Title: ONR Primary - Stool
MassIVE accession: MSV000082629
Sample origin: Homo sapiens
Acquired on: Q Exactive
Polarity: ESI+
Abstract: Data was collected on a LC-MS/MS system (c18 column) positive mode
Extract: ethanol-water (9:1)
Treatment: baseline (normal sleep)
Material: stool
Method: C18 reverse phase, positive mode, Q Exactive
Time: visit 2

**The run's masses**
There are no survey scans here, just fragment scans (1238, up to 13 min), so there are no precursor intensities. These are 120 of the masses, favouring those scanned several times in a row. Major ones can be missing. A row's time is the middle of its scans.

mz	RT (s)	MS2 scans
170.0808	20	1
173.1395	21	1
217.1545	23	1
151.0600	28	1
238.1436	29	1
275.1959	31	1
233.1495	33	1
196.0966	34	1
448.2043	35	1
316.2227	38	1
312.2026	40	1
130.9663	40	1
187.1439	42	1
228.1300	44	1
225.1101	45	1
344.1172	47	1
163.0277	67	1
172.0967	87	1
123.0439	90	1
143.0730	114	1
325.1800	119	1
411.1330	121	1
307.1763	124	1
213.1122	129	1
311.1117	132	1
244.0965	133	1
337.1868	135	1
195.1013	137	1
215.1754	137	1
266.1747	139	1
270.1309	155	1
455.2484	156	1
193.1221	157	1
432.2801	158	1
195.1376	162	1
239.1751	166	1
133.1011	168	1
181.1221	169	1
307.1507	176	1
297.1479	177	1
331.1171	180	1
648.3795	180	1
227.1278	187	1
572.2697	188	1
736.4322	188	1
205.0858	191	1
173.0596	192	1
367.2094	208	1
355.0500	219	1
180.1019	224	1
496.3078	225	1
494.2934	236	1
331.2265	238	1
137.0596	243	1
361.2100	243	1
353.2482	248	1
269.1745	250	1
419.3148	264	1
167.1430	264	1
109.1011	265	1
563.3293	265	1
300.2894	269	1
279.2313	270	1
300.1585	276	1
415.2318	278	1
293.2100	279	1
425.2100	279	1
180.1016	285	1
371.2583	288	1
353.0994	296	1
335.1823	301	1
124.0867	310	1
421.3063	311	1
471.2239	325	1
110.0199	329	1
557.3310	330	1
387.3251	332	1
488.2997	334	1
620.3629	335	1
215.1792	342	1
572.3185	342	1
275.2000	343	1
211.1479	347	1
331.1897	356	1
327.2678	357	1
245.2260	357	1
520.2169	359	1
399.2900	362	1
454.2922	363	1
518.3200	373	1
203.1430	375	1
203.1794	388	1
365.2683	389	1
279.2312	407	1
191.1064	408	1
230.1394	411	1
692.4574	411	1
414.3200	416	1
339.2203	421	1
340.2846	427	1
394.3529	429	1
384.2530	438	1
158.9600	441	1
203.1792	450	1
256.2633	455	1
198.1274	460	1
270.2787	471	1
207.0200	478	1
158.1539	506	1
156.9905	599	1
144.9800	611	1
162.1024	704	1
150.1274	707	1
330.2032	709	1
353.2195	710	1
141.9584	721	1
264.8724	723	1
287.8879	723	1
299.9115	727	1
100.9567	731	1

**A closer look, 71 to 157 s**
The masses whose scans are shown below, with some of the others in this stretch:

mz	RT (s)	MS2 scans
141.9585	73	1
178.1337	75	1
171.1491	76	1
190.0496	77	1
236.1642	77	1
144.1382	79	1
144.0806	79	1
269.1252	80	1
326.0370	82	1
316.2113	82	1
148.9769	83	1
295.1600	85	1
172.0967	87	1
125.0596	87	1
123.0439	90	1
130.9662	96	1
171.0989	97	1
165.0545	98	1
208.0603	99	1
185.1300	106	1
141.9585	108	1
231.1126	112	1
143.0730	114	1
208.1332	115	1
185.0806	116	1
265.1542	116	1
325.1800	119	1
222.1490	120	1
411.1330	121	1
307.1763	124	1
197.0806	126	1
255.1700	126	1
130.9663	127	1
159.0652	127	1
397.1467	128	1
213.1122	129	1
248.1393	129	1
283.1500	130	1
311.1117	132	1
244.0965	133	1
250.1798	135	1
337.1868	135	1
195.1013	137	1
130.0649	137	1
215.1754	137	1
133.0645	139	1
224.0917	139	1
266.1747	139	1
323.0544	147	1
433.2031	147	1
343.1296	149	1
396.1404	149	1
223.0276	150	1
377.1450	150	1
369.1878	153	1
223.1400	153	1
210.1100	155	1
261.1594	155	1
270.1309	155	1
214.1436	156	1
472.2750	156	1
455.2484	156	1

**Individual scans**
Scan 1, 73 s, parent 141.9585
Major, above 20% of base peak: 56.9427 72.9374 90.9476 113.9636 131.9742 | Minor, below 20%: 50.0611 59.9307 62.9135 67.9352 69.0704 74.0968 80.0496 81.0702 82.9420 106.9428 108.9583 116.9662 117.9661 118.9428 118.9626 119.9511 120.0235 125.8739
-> Likely inorganic or metal-containing ion. (p = 0.80)

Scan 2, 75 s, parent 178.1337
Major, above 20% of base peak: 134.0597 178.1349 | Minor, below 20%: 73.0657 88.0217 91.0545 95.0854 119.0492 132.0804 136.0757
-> Best ion formula, uncertain: C10H16N3+. This spectrum alone may not be enough to confirm it.

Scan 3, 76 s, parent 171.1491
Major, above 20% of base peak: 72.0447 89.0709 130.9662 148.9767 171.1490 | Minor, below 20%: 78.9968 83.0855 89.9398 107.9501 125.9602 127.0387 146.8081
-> Tentatively 3-Cyclohexyl-1,1-dimethylurea, CN(C)C(=O)NC1CCCCC1 (C9H18N2O, [M+H]+). (p = 0.59).
Structure candidates for C9H18N2O [M+H]+, most likely first: 0.59 3-Cyclohexyl-1,1-dimethylurea, CN(C)C(=O)NC1CCCCC1; 0.41 other
Annotated peaks: 72.0447 C3H6NO+ loss of C6H13N; 83.0855 C6H11+ loss of C3H8N2O; 89.0709 C3H9N2O+ loss of C6H10; 171.1490 precursor

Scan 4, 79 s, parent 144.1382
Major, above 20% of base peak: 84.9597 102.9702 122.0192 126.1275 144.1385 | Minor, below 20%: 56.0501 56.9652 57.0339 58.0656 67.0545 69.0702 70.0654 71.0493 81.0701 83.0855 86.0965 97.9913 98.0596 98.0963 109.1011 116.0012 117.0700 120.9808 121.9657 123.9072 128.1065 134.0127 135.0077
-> Likely formula C8H17NO ([M+H]+, ion C8H18NO+). Some main peaks are unassigned, so the spectrum may be mixed.

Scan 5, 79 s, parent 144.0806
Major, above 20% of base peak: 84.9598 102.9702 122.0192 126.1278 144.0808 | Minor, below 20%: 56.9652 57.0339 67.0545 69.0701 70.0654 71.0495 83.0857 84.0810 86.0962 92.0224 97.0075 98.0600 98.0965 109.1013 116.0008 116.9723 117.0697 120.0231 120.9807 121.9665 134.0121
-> Best ion formula, uncertain: C10H10N+. Some main peaks are unassigned, so the spectrum may be mixed.

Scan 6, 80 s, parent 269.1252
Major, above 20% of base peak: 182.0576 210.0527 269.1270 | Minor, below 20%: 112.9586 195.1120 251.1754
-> [M+Na]+ of C14H18N2O2, probably Hypaphorine, C[N+](C)(C)C(Cc1c[nH]c2ccccc12)C(=O)O. A better scan would help confirm this. (p = 0.74).
Structure candidates, most likely first: 0.74 Hypaphorine, C[N+](C)(C)C(Cc1c[nH]c2ccccc12)C(=O)O as [M+Na]+; 0.05 3-(1H-indol-3-yl)-2-(propylamino)propanoic acid, CCCNC(Cc1c[nH]c2ccccc12)C(=O)O as [M+Na]+; 0.21 other
Annotated peaks: 182.0576 C10H9NNaO+ loss of C4H9NO; 195.1120 C10H15N2O2+ loss of C4H3Na; 210.0527 C11H9NNaO2+ loss of C3H9N; 269.1270 precursor

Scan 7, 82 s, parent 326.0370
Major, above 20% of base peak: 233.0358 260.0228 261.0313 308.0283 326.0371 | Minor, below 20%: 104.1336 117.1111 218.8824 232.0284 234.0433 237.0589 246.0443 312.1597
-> The ion is C11H12N5O3S2+. (p = 0.93). Class: Pteridines and derivatives.
Annotated peaks: 232.0284 C9H6N5OS+ loss of C2H6O2S; 233.0358 C9H7N5OS+•; 246.0443 C10H8N5OS+ loss of CH4O2S; 260.0228 C10H6N5O2S+; 261.0313 C10H7N5O2S+•; 326.0371 precursor

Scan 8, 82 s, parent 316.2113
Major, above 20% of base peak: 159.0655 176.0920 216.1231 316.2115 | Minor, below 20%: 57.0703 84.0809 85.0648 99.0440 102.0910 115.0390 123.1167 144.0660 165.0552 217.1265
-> Tentatively COC(=O)CCC(=O)OCCN1C(C)(C)CC(O)CC1(C)C (C16H29NO5, [M+H]+). (p = 0.65).
Structure candidates for C16H29NO5 [M+H]+, most likely first: 0.65 COC(=O)CCC(=O)OCCN1C(C)(C)CC(O)CC1(C)C; 0.06 C=C(CC(=O)OC)OOCCN1C(C)(C)CC(O)CC1(C)C; 0.03 COC(=O)CCC(=O)OCCN1C(C)(C)CCC(O)C1(C)C; 0.26 other
Annotated peaks: 84.0809 C5H10N+; 85.0648 C5H9O+; 99.0440 C5H7O2+; 102.0910 C5H12NO+; 123.1167 C9H15+; 159.0655 C7H11O4+; 176.0920 C7H14NO4+; 216.1231 C10H18NO4+; 316.2115 precursor

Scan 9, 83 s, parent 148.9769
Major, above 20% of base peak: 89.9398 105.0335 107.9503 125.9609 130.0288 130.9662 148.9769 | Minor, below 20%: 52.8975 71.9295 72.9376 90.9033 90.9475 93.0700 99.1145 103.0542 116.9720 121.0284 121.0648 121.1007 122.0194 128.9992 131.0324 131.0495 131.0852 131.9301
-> Likely iron adduct ion: FeC2H7NO3+. (p = 0.97)

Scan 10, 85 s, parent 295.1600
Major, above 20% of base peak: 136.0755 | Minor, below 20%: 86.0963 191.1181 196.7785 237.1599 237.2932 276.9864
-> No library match. No confident formula. Fragments with one fitting formula: 136.0755 C8H10NO+, 86.0963 C5H12N+. Commonly read as 136.0755 (tyrosine immonium), though other structures fit.

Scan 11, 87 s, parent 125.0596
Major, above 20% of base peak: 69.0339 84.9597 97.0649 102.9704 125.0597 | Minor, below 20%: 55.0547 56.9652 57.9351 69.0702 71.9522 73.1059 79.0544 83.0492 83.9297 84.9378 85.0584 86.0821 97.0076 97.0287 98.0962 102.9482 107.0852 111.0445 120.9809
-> The ion is C7H9O2+.

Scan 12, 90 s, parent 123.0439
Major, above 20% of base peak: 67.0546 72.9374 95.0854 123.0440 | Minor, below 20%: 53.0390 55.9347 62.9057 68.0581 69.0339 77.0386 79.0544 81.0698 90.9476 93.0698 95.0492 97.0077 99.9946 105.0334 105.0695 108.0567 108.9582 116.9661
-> Likely formula C7H6O2 ([M+H]+, ion C7H7O2+).

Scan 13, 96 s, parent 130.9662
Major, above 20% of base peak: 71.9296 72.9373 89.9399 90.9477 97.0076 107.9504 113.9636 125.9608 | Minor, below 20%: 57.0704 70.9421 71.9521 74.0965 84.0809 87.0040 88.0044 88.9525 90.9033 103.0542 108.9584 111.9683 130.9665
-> Likely inorganic or metal-containing ion. (p = 0.80)

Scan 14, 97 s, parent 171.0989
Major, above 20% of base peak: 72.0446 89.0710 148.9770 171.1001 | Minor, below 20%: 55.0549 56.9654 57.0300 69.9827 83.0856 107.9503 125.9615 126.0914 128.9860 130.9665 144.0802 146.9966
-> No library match. No confident formula. Fragments with one fitting formula: 126.0914 C7H12NO+.

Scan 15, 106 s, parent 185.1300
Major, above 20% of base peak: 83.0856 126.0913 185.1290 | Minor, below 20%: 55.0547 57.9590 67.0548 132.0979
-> Likely formula C9H16N2O2 ([M+H]+, ion C9H17N2O2+). (p = 0.87).
Annotated peaks: 55.0547 C4H7+; 83.0856 C6H11+; 126.0913 C7H12NO+ loss of C2H5NO; 185.1290 precursor

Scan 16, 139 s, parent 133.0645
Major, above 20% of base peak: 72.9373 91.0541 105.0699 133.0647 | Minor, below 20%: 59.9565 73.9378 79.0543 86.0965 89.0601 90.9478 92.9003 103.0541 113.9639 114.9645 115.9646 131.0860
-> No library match. No confident formula. Mass differences fit CO to 105.0699, C2H2O to 91.0541. Fragments with one fitting formula: 105.0699 C8H9+, 91.0541 C7H7+, 86.0965 C5H12N+, 79.0543 C6H7+. Commonly read as 91.0541 (benzyl or tropylium), though other structures fit.

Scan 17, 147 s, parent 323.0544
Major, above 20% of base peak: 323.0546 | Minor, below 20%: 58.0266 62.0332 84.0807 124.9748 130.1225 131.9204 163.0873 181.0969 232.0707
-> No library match. No confident formula. Fragments with one fitting formula: 84.0807 C5H10N+.

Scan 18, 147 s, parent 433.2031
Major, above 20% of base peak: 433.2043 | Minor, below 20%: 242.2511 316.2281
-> The ion is C18H34NaO10+. Another ion of the same compound would help confirm this.

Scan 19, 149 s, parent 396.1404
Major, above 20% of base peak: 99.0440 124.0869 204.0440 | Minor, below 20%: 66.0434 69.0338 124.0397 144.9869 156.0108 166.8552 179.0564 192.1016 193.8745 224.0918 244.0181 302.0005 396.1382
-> Likely formula C20H23NO6 ([M+Na]+, ion C20H23NNaO6+). Another ion of the same compound would help confirm this. (p = 0.79).
Annotated peaks: 69.0338 C4H5O+; 99.0440 C5H7O2+; 124.0397 C6H6NO2+; 192.1016 C11H14NO2+; 224.0918 C11H14NO4+; 396.1382 precursor

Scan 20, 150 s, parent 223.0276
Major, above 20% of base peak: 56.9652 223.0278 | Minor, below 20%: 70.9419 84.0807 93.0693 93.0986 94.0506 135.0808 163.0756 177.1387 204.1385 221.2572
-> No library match. No confident formula.

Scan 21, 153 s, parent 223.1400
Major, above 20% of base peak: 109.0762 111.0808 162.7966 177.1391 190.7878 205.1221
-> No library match. No confident formula.

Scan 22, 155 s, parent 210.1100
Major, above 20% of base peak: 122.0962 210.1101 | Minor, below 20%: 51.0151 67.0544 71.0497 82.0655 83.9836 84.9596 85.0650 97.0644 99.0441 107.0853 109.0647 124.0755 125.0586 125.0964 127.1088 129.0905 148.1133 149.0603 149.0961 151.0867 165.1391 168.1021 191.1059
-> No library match. No confident formula. Fragments with one fitting formula: 168.1021 C9H14NO2+, 151.0867 C8H11N2O+, 125.0964 C8H13O+, 99.0441 C5H7O2+, 97.0644 C6H9O+, 85.0650 C5H9O+, 82.0655 C5H8N+, 67.0544 C5H7+.

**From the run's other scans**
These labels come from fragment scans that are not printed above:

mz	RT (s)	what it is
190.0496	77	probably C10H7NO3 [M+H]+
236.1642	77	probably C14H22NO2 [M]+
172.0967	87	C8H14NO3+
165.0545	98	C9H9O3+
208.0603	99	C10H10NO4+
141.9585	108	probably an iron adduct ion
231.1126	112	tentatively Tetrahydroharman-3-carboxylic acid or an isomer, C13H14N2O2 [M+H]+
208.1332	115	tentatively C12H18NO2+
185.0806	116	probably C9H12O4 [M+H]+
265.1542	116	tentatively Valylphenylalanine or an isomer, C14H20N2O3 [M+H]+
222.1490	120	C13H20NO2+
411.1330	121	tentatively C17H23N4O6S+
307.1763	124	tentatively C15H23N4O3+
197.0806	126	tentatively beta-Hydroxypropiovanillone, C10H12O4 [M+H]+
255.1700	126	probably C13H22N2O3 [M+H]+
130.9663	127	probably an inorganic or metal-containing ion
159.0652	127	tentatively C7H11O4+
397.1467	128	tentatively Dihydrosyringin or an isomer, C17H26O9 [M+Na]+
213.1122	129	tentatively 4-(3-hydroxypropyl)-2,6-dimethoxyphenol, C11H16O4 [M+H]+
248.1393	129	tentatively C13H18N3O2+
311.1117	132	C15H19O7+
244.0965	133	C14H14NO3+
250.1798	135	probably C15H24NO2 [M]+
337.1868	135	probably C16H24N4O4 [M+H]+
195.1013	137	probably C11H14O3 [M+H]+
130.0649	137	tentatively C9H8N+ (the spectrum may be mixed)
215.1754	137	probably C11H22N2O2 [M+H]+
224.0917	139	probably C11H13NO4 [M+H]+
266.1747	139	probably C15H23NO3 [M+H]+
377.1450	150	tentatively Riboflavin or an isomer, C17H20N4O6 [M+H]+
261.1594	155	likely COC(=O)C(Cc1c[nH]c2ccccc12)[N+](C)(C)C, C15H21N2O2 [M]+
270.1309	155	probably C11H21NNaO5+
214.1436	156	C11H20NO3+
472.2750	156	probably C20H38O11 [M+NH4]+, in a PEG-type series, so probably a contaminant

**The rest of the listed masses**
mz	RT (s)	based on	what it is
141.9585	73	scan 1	probably an inorganic or metal-containing ion
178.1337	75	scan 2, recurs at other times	tentatively C10H16N3+ (perhaps background, or a peak's tail)
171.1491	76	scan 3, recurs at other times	tentatively 3-Cyclohexyl-1,1-dimethylurea, C9H18N2O [M+H]+ (perhaps background, or a peak's tail)
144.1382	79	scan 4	probably C8H17NO [M+H]+ (the spectrum may be mixed)
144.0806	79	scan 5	tentatively C10H10N+ (the spectrum may be mixed)
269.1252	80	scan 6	likely Hypaphorine, C14H18N2O2 [M+Na]+
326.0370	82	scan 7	C11H12N5O3S2+
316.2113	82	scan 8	tentatively COC(=O)CCC(=O)OCCN1C(C)(C)CC(O)CC1(C)C, C16H29NO5 [M+H]+, usually a lab contaminant
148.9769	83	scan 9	probably an iron adduct ion
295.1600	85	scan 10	unknown
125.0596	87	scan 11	probably C7H9O2+
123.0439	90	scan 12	probably C7H6O2 [M+H]+
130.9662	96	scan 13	probably an inorganic or metal-containing ion
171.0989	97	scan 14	unknown
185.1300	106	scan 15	probably C9H16N2O2 [M+H]+
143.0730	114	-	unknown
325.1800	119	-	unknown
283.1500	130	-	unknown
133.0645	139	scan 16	unknown
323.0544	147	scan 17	unknown
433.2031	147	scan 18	probably C18H34NaO10+
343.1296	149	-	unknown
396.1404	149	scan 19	probably C20H23NO6 [M+Na]+
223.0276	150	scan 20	unknown
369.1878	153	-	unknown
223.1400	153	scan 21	unknown
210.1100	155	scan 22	unknown
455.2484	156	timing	probably [M+H]+ of the molecule that gives 472.2750 (C20H38O11), in a PEG-type series, so probably a contaminant

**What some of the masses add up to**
- At 156 s, 2 masses probably come from one molecule, C20H38O11, in a PEG-type series, so probably a contaminant: 472.2750 [M+NH4]+ and 455.2484 [M+H]+.